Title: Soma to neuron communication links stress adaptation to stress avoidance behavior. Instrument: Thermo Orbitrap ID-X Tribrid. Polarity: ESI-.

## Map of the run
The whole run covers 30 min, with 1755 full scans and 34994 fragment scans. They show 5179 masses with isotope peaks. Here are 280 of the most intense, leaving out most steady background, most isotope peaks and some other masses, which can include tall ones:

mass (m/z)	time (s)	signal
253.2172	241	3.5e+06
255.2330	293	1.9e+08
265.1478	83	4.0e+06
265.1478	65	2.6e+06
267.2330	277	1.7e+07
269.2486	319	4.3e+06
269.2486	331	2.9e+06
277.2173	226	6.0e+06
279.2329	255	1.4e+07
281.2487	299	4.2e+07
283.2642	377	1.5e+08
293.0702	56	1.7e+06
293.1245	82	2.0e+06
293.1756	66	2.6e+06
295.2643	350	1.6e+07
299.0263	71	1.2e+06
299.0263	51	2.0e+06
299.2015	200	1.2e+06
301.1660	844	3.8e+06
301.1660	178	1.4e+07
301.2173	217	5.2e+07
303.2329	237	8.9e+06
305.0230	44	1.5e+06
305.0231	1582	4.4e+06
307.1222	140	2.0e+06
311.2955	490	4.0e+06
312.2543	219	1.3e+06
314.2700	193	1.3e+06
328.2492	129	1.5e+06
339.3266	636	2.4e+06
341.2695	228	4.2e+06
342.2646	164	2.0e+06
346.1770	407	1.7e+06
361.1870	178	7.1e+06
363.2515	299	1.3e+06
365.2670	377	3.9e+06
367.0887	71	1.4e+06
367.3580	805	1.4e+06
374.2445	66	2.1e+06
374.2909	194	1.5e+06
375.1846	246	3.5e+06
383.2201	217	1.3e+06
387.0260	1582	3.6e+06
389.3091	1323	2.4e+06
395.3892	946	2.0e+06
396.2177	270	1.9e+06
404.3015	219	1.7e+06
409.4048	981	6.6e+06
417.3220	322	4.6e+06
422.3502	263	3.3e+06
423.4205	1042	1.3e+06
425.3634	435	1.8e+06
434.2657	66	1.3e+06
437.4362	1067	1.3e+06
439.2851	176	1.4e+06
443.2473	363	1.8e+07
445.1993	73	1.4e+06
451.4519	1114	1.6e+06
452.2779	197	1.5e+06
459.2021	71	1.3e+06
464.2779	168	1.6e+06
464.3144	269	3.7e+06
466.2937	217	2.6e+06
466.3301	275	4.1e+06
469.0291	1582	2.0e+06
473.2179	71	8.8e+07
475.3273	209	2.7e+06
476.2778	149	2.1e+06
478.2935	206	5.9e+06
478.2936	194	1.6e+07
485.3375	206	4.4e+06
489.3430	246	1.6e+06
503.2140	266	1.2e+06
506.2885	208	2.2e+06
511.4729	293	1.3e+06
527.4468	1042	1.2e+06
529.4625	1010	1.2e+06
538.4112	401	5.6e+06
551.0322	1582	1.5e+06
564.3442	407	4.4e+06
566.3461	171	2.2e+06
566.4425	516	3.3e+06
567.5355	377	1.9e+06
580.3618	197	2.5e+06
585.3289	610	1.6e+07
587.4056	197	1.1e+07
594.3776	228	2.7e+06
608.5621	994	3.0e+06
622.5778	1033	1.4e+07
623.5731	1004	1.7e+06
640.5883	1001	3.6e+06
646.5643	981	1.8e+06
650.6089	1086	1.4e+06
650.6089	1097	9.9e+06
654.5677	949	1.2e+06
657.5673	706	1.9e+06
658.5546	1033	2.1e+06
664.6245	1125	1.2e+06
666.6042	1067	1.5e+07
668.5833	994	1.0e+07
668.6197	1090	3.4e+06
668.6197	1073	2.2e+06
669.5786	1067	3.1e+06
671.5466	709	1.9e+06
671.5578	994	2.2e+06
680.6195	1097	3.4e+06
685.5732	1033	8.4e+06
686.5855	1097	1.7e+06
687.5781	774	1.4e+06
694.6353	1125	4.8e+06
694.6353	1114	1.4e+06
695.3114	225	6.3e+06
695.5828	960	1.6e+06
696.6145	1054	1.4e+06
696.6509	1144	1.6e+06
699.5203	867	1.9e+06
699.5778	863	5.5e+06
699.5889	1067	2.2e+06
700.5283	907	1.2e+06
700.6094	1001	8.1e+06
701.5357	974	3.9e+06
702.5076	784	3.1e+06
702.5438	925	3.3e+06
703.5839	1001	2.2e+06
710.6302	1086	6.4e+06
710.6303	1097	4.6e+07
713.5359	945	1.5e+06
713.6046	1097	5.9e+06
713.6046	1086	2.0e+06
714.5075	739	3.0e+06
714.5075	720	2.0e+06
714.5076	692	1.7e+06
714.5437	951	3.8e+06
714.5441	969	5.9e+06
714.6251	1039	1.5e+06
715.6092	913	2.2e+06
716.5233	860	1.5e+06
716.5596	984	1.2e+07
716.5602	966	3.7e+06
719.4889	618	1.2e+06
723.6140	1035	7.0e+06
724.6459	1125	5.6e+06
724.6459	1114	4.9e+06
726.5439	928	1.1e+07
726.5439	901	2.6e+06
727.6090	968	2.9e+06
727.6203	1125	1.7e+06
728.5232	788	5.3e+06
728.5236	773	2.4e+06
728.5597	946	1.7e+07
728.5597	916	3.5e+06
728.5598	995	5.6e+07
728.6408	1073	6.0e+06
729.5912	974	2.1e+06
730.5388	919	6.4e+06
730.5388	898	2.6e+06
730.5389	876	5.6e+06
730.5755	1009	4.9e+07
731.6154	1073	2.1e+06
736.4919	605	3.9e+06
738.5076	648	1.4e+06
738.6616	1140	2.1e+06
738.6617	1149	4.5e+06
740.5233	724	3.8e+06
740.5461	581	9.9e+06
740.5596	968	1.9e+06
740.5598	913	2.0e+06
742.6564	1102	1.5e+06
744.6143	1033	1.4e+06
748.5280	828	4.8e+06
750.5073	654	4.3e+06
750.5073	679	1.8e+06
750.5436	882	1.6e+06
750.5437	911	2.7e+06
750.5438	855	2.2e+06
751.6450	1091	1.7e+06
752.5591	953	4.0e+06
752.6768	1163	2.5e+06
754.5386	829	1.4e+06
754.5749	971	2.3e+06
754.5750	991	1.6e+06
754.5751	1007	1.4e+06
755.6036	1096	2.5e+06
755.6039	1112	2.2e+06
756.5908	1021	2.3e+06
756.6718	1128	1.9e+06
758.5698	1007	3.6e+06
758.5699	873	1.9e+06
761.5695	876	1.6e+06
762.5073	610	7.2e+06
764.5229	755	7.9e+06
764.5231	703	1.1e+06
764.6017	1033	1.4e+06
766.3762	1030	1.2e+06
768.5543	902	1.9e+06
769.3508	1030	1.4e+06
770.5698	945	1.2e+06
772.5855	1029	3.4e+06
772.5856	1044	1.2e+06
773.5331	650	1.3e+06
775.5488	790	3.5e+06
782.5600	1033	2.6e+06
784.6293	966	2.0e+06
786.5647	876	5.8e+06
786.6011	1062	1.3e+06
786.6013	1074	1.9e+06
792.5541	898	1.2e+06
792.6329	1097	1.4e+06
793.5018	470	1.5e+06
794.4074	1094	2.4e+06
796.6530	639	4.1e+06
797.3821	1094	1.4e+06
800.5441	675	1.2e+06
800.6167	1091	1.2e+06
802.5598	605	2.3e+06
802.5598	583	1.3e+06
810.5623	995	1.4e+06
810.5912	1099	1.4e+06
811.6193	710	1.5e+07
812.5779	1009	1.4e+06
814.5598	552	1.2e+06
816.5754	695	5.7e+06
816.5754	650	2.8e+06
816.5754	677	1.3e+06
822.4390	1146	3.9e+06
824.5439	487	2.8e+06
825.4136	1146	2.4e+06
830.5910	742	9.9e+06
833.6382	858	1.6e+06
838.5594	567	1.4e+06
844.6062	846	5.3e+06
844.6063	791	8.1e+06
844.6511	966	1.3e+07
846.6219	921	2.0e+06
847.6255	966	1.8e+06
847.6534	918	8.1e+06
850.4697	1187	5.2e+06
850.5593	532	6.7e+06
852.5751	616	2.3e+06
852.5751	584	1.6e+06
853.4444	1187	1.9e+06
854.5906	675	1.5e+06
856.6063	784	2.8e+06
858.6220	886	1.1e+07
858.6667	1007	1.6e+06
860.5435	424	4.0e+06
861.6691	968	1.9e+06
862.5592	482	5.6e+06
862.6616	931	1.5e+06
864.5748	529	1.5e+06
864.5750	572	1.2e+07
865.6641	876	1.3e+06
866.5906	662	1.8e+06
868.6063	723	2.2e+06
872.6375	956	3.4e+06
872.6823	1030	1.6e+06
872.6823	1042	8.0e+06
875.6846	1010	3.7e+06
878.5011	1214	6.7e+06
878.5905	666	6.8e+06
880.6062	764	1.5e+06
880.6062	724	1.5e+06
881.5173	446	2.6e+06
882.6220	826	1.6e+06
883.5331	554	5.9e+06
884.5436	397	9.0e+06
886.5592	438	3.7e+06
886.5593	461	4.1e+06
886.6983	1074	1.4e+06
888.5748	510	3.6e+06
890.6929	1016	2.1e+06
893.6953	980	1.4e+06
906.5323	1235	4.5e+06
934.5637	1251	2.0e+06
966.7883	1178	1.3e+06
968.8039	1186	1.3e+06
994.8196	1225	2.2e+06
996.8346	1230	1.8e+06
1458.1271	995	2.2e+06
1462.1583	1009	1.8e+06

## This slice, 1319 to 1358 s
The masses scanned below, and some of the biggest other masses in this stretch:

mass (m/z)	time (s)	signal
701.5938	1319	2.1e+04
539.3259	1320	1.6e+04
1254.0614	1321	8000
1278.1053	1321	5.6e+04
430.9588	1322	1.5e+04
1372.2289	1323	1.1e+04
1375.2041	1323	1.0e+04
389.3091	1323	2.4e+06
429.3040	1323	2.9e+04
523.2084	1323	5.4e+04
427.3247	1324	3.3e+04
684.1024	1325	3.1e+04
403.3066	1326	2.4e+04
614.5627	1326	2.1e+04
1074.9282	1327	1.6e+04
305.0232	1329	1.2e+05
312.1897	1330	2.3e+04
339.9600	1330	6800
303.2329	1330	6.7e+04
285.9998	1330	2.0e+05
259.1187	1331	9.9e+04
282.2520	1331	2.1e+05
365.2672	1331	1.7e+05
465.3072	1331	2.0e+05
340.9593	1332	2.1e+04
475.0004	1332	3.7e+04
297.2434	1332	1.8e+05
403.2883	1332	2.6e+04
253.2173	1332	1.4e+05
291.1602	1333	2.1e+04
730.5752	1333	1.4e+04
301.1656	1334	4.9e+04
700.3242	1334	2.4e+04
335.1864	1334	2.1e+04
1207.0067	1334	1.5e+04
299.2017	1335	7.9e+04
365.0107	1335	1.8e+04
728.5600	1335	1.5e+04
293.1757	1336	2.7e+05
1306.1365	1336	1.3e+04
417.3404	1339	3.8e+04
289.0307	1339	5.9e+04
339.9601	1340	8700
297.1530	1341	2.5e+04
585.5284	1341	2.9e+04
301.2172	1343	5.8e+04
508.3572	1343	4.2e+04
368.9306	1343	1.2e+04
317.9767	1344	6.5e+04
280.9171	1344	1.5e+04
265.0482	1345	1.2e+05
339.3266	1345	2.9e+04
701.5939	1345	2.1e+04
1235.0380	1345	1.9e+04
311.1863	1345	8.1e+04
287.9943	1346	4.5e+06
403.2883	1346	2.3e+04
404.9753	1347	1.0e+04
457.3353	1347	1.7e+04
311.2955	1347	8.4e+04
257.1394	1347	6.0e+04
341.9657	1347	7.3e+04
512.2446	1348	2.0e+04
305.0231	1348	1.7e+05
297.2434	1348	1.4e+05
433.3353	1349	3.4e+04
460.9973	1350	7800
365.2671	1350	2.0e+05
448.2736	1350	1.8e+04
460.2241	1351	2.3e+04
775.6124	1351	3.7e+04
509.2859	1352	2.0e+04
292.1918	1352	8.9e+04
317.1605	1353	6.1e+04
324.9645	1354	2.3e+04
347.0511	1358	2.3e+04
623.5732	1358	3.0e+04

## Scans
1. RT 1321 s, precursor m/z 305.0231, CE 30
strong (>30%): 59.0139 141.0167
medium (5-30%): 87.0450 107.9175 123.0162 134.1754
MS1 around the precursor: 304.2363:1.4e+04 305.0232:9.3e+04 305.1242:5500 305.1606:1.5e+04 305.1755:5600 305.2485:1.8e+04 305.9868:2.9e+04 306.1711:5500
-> Probably not a sample metabolite as such: salt cluster ion, C8H12O8Na3-.

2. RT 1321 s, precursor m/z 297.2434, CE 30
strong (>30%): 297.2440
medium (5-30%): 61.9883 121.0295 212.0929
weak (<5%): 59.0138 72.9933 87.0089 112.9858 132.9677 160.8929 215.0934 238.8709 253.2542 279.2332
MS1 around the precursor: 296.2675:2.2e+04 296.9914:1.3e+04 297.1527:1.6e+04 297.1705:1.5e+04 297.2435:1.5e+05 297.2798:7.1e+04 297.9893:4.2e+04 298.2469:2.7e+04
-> Ion formula C18H33O3-; adduct and structure open. The spectrum may be mixed.

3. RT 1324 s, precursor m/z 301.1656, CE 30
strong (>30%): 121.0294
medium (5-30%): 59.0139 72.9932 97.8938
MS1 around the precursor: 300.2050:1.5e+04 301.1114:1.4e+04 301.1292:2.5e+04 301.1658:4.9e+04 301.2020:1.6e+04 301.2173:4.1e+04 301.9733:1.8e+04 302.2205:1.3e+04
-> Ion formula C15H25O6-; adduct and structure open.
Annotated peaks:
  m/z 121.0294 C7H5O2-
  m/z 72.9932 C2HO3-
  m/z 59.0139 C2H3O2-

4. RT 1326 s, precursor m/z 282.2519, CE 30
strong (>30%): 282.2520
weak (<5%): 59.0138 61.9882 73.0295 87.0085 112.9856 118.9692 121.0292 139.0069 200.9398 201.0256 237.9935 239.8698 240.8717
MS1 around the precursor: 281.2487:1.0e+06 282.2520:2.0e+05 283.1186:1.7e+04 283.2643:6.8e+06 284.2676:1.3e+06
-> Best ion formula, uncertain: C18H33O2-. What was isolated is the M+1 isotope of that ion.

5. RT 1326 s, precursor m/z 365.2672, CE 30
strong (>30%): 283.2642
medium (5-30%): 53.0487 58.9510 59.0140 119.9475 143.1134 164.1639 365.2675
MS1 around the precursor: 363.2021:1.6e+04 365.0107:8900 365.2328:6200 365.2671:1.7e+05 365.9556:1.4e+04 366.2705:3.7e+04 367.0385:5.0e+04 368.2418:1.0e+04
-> Best ion formula, uncertain: C20H38NaO4-. This ion alone may not settle the call.
Annotated peaks:
  m/z 365.2675 C20H38NaO4- precursor
  m/z 283.2642 C18H35O2-
  m/z 59.0140 C2H3O2-

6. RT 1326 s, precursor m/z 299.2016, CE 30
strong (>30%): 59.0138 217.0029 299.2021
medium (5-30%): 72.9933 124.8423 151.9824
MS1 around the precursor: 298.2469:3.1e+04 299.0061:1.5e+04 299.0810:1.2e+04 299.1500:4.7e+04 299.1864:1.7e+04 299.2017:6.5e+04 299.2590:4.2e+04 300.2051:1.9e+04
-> Best ion formula, uncertain: C20H27O2-. A better scan would help confirm this. The spectrum may be mixed.

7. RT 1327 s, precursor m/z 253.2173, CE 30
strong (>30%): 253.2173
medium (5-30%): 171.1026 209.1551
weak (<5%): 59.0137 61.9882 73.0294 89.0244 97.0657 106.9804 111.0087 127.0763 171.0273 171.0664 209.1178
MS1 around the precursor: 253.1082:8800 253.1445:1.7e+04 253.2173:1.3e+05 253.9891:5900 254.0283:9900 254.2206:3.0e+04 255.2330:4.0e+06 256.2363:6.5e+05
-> Ion formula C16H29O2-; adduct and structure open.
Annotated peaks:
  m/z 253.2173 C16H29O2- precursor
  m/z 209.1551 C13H21O2-
  m/z 127.0763 C7H11O2-
  m/z 97.0657 C6H9O-
  m/z 73.0294 C3H5O2-
  m/z 59.0137 C2H3O2-

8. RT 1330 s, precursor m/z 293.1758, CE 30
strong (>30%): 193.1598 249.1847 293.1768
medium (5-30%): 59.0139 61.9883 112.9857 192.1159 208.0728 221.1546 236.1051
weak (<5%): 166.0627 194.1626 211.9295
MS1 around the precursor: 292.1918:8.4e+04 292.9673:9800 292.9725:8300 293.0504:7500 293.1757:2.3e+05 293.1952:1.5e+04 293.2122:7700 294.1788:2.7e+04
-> Ion formula C17H25O4-; adduct and structure open. A better scan would help confirm this.
Annotated peaks:
  m/z 293.1768 C17H25O4- precursor
  m/z 236.1051 C13H16O4-•
  m/z 221.1546 C14H21O2-
  m/z 193.1598 C13H21O-
  m/z 192.1159 C12H16O2-•
  m/z 59.0139 C2H3O2-

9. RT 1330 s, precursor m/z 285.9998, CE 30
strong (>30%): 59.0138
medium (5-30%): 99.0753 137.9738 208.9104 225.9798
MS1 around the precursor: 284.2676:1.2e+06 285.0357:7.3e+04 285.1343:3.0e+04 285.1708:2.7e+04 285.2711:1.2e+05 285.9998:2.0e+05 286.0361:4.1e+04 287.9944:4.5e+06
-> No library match. Formula candidates: C7H10Cl2N3O5-, score 0.10; C6H10ClN3O6P-, score 0.09. The spectrum may be mixed.

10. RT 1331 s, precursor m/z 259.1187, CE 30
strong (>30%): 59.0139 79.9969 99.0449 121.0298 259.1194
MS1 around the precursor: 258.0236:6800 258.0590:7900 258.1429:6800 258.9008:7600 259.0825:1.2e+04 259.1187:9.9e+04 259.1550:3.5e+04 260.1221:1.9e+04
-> Best ion formula, uncertain: C12H19O6-.
Annotated peaks:
  m/z 259.1194 C12H19O6- precursor
  m/z 121.0298 C7H5O2-
  m/z 99.0449 C5H7O2-
  m/z 59.0139 C2H3O2-
Candidates for C12H20O6 [M-H]-, with the chance of each:
  CC(C)=C(O)C(O)C(O)C(O)C1(O)C(=O)C1(C)C, p=0.18
  something else, p=0.82

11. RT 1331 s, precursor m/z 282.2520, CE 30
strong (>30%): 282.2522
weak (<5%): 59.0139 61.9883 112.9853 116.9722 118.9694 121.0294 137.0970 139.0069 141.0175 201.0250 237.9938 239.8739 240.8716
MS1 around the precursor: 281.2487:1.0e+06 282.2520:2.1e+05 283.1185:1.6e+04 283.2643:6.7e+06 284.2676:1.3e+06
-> Best ion formula, uncertain: C18H33O2-. What was isolated is the M+1 isotope of that ion.

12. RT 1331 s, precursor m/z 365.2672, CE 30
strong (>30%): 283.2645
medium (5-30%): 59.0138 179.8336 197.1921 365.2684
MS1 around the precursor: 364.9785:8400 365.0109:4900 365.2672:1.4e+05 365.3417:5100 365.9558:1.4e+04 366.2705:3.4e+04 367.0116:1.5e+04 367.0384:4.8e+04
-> Best ion formula, uncertain: C20H38NaO4-. This ion alone may not settle the call.
Annotated peaks:
  m/z 365.2684 C20H38NaO4- precursor
  m/z 283.2645 C18H35O2-
  m/z 197.1921 C13H25O-
  m/z 59.0138 C2H3O2-

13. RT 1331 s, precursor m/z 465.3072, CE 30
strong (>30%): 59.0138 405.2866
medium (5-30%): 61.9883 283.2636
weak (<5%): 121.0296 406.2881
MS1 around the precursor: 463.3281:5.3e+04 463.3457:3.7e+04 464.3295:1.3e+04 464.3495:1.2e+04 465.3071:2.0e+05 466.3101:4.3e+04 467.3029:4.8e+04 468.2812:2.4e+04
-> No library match. Formula candidates: C23H45O9-, score 0.62. Under C23H45O9-: fragments: 405.2866 C21H41O7-, 283.2636 C18H35O2-, 121.0296 C7H5O2-, 59.0138 C2H3O2-. Precursor loses C2H4O2 to 405.2866.

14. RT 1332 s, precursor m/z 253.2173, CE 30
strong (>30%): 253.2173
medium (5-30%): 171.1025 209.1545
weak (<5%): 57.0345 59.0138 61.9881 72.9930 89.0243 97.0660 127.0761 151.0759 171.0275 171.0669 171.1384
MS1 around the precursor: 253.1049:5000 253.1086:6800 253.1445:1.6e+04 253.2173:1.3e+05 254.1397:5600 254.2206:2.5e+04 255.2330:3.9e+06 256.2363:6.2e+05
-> Ion formula C16H29O2-; adduct and structure open.
Annotated peaks:
  m/z 253.2173 C16H29O2- precursor
  m/z 209.1545 C13H21O2-
  m/z 171.1384 C10H19O2-
  m/z 127.0761 C7H11O2-
  m/z 97.0660 C6H9O-
  m/z 59.0138 C2H3O2-
  m/z 57.0345 C3H5O-

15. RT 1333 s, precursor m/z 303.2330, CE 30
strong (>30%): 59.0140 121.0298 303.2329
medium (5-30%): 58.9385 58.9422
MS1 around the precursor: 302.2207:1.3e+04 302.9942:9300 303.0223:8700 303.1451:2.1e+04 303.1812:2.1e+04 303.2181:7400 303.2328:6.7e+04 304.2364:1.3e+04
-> Ion formula C20H31O2-; adduct and structure open.
Annotated peaks:
  m/z 303.2329 C20H31O2- precursor
  m/z 121.0298 C7H5O2-
  m/z 59.0140 C2H3O2-

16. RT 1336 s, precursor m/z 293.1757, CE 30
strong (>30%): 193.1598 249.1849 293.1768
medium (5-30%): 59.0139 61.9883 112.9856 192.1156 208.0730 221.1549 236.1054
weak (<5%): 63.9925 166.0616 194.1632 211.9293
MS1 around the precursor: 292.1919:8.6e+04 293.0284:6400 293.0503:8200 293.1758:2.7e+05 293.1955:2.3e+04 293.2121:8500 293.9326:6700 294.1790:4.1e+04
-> Ion formula C17H25O4-; adduct and structure open.
Annotated peaks:
  m/z 293.1768 C17H25O4- precursor
  m/z 236.1054 C13H16O4-•
  m/z 221.1549 C14H21O2-
  m/z 193.1598 C13H21O-
  m/z 192.1156 C12H16O2-•
  m/z 59.0139 C2H3O2-

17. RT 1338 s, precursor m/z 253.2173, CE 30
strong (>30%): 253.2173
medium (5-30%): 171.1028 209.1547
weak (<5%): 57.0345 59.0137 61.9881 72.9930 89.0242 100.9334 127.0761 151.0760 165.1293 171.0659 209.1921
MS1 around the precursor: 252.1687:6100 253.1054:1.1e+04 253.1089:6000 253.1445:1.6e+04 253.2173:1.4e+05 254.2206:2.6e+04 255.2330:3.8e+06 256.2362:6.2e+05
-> Ion formula C16H29O2-; adduct and structure open.
Annotated peaks:
  m/z 253.2173 C16H29O2- precursor
  m/z 209.1921 C14H25O-
  m/z 209.1547 C13H21O2-
  m/z 165.1293 C11H17O-
  m/z 127.0761 C7H11O2-
  m/z 59.0137 C2H3O2-
  m/z 57.0345 C3H5O-

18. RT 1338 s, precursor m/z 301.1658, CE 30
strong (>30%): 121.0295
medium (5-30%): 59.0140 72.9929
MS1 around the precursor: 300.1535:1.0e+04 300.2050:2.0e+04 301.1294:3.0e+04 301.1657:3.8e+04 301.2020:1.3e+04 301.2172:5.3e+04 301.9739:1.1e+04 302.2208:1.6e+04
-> Ion formula C15H25O6-; adduct and structure open.
Annotated peaks:
  m/z 121.0295 C7H5O2-
  m/z 72.9929 C2HO3-
  m/z 59.0140 C2H3O2-

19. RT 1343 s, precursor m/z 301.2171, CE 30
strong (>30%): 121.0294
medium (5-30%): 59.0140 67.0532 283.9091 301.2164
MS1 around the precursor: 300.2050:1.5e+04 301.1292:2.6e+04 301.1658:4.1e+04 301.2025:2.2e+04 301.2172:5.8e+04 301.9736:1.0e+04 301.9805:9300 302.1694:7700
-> Ion formula C20H29O2-; adduct and structure open.
Annotated peaks:
  m/z 301.2164 C20H29O2- precursor
  m/z 121.0294 C7H5O2-
  m/z 59.0140 C2H3O2-

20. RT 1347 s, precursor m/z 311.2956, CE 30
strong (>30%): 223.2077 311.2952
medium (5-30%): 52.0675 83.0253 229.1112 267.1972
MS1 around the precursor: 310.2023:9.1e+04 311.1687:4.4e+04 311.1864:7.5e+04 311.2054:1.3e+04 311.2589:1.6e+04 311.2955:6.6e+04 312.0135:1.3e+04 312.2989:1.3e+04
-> Best ion formula, uncertain: C20H39O2-. The spectrum may be mixed.

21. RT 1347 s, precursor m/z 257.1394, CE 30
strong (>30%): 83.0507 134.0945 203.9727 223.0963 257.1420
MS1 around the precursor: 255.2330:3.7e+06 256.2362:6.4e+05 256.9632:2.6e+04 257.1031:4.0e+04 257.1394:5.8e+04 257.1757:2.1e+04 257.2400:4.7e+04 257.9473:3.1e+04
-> Best ion formula, uncertain: C13H21O5-. A better scan would help confirm this. The spectrum may be mixed.

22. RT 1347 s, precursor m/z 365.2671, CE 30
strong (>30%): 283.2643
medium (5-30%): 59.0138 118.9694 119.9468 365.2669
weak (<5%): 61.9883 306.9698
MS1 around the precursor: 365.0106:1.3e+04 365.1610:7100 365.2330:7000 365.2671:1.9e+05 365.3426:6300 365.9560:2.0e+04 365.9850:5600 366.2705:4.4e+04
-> Best ion formula, uncertain: C20H38NaO4-. This ion alone may not settle the call.
Annotated peaks:
  m/z 365.2669 C20H38NaO4- precursor
  m/z 283.2643 C18H35O2-
  m/z 59.0138 C2H3O2-

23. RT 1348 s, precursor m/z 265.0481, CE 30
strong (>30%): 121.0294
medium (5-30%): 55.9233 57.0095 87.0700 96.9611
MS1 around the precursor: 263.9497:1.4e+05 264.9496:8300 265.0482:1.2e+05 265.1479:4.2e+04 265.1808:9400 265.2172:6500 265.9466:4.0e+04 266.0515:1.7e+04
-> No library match. Formula candidates: C9H14O7P-, score 0.63. If right, neutral C9H15O7P, [M-H]-.

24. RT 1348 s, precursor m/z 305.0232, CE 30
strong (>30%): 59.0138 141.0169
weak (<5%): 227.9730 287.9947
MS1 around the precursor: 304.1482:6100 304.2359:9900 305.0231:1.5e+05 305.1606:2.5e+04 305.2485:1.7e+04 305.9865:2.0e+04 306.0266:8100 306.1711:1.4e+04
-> Probably not a sample metabolite as such: salt cluster ion, C8H12O8Na3-.

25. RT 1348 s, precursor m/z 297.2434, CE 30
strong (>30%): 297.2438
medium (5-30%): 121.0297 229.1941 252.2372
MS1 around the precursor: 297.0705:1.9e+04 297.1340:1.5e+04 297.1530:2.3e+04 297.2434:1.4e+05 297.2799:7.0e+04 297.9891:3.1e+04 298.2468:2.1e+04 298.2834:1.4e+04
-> Best ion formula, uncertain: C18H33O3-. The spectrum may be mixed.

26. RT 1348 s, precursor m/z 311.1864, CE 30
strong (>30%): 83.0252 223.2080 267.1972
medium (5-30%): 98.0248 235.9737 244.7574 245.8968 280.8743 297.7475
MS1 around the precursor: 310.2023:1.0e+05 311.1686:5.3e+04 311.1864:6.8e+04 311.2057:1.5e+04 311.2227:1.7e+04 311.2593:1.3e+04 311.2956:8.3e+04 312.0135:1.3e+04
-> Ion formula C17H27O5-; adduct and structure open. A better scan would help confirm this. The spectrum may be mixed.

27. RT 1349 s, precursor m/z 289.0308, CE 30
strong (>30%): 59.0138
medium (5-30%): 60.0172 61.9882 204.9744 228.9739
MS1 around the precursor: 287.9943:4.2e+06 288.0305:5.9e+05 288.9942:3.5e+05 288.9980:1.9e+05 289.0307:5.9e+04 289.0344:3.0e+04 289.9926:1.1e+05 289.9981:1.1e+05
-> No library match. Formula candidates: C9H9N2O9-, score 0.75. If right, neutral C9H10N2O9, [M-H]-. Under C9H9N2O9-: assigned ions: 204.9744 C4HN2O8-, 59.0138 C2H3O2-. The spectrum may be mixed.

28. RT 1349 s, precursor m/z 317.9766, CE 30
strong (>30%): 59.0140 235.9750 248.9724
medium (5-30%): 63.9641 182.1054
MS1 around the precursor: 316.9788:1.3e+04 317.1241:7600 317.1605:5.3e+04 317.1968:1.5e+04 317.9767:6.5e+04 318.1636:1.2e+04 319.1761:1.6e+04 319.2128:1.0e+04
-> Reads as inorganic or metal-containing ion.

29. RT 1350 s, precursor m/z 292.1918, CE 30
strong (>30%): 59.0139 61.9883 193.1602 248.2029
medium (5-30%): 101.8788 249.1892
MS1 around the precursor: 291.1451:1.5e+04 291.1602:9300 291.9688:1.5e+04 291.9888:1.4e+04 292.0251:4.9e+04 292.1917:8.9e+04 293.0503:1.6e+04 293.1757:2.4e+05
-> Best ion formula, uncertain: C17H26NO3-. This ion alone may not settle the call. The spectrum may be mixed.
Annotated peaks:
  m/z 248.2029 C16H26NO-
  m/z 193.1602 C13H21O-
  m/z 59.0139 C2H3O2-

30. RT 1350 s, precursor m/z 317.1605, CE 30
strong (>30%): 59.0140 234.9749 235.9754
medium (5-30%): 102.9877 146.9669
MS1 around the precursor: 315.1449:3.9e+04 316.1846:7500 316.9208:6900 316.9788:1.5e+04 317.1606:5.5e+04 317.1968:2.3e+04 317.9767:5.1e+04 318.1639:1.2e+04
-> Best ion formula, uncertain: C15H25O7-. A better scan would help confirm this. Much of the strong signal is not assigned to this ion.

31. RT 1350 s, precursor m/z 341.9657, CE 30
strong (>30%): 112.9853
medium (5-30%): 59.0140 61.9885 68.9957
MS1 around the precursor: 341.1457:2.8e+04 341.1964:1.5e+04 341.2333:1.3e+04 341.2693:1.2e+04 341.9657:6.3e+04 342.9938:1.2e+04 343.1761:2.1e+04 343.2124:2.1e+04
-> Reads as inorganic or metal-containing ion. A better scan would help confirm this. The spectrum may be mixed.

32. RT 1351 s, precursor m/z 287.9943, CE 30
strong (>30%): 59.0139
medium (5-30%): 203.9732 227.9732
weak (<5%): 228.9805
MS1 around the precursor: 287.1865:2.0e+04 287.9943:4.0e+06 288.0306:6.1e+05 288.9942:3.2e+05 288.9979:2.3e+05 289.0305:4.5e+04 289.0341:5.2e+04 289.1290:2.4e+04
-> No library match. Formula candidates: C8H8N3O5P2-, score 0.68. If right, neutral C8H9N3O5P2, [M-H]-. Under C8H8N3O5P2-: assigned ions: 227.9732 C6H4N3O3P2-, 203.9732 C4H4N3O3P2-, 59.0139 C2H3O2-. Precursor loses C2H4O2 to 227.9732.

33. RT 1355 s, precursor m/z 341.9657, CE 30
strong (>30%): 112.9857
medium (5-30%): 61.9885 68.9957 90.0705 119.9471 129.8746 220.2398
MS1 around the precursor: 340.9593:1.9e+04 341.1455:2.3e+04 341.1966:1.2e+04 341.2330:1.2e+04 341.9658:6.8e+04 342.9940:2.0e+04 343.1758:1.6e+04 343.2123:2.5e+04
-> Reads as inorganic or metal-containing ion. A better scan would help confirm this.

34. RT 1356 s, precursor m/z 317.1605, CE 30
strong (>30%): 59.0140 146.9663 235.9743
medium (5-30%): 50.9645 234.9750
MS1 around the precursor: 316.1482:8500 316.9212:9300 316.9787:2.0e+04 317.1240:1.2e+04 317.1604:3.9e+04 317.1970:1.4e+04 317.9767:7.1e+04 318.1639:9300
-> Best ion formula, uncertain: C15H25O7-. A better scan would help confirm this. Much of the strong signal is not assigned to this ion. The spectrum may be mixed.

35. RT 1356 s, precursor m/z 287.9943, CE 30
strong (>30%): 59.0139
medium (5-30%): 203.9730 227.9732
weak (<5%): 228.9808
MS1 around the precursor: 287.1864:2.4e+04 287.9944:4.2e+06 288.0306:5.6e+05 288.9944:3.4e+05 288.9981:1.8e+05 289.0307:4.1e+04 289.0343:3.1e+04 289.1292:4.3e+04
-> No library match. Formula candidates: C8H8N3O5P2-, score 0.68. If right, neutral C8H9N3O5P2, [M-H]-. Under C8H8N3O5P2-: peaks explained: 227.9732 C6H4N3O3P2-, 203.9730 C4H4N3O3P2-, 59.0139 C2H3O2-. Precursor loses C2H4O2 to 227.9732.

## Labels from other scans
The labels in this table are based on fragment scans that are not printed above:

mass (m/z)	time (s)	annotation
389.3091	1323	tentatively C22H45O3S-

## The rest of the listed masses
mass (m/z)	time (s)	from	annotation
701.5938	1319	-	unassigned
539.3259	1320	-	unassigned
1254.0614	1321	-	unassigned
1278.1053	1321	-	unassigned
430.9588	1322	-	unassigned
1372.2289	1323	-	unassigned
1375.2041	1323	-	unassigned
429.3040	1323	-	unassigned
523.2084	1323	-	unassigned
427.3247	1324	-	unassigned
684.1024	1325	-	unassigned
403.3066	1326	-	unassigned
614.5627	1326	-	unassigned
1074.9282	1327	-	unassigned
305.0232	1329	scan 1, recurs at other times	probably a salt cluster ion (perhaps background, or a peak's tail)
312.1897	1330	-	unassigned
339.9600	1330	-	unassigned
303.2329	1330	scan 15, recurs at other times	C20H31O2- (perhaps background, or a peak's tail)
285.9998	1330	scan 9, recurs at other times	unassigned (perhaps background, or a peak's tail)
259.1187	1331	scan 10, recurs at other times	tentatively C12H19O6- (perhaps background, or a peak's tail)
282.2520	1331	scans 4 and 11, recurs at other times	perhaps an isotope peak of C18H33O2- (perhaps background, or a peak's tail)
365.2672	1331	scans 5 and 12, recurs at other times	tentatively C20H38NaO4- (perhaps background, or a peak's tail)
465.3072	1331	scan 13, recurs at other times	unassigned (perhaps background, or a peak's tail)
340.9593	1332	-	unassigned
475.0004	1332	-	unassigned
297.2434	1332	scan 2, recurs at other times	probably C18H33O3- (the spectrum may be mixed) (perhaps background, or a peak's tail)
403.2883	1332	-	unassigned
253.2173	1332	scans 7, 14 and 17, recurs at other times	C16H29O2- (perhaps background, or a peak's tail)
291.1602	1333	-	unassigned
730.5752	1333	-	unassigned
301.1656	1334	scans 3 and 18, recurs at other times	C15H25O6- (perhaps background, or a peak's tail)
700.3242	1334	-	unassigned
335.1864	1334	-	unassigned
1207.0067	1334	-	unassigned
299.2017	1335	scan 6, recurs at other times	tentatively C20H27O2- (the spectrum may be mixed) (perhaps background, or a peak's tail)
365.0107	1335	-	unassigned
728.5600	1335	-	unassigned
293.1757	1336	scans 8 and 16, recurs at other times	probably C17H25O4- (perhaps background, or a peak's tail)
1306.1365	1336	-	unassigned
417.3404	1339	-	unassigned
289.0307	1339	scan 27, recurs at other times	unassigned (perhaps background, or a peak's tail)
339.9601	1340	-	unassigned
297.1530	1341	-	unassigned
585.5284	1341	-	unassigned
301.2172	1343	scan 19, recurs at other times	C20H29O2- (perhaps background, or a peak's tail)
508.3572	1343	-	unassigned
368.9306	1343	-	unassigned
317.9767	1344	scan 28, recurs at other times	probably an inorganic or metal-containing ion (perhaps background, or a peak's tail)
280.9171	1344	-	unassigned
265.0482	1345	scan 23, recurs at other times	unassigned (perhaps background, or a peak's tail)
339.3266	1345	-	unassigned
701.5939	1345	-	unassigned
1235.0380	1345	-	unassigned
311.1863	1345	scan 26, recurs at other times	probably C17H27O5- (the spectrum may be mixed) (perhaps background, or a peak's tail)
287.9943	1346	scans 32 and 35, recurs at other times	unassigned (perhaps background, or a peak's tail)
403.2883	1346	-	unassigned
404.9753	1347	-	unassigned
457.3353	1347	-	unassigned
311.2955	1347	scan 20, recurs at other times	tentatively C20H39O2- (the spectrum may be mixed) (perhaps background, or a peak's tail)
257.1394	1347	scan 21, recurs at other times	tentatively C13H21O5- (the spectrum may be mixed) (perhaps background, or a peak's tail)
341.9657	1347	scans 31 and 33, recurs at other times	probably an inorganic or metal-containing ion (perhaps background, or a peak's tail)
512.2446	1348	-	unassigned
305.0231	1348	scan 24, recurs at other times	probably a salt cluster ion (perhaps background, or a peak's tail)
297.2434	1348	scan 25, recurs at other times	tentatively C18H33O3- (the spectrum may be mixed) (perhaps background, or a peak's tail)
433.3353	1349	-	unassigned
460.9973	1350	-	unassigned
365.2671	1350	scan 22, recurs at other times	tentatively C20H38NaO4- (perhaps background, or a peak's tail)
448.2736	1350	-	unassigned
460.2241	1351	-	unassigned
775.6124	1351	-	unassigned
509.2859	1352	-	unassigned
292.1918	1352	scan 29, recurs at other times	tentatively C17H26NO3- (the spectrum may be mixed) (perhaps background, or a peak's tail)
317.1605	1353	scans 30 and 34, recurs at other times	tentatively C15H25O7- (the spectrum may be mixed) (perhaps background, or a peak's tail)
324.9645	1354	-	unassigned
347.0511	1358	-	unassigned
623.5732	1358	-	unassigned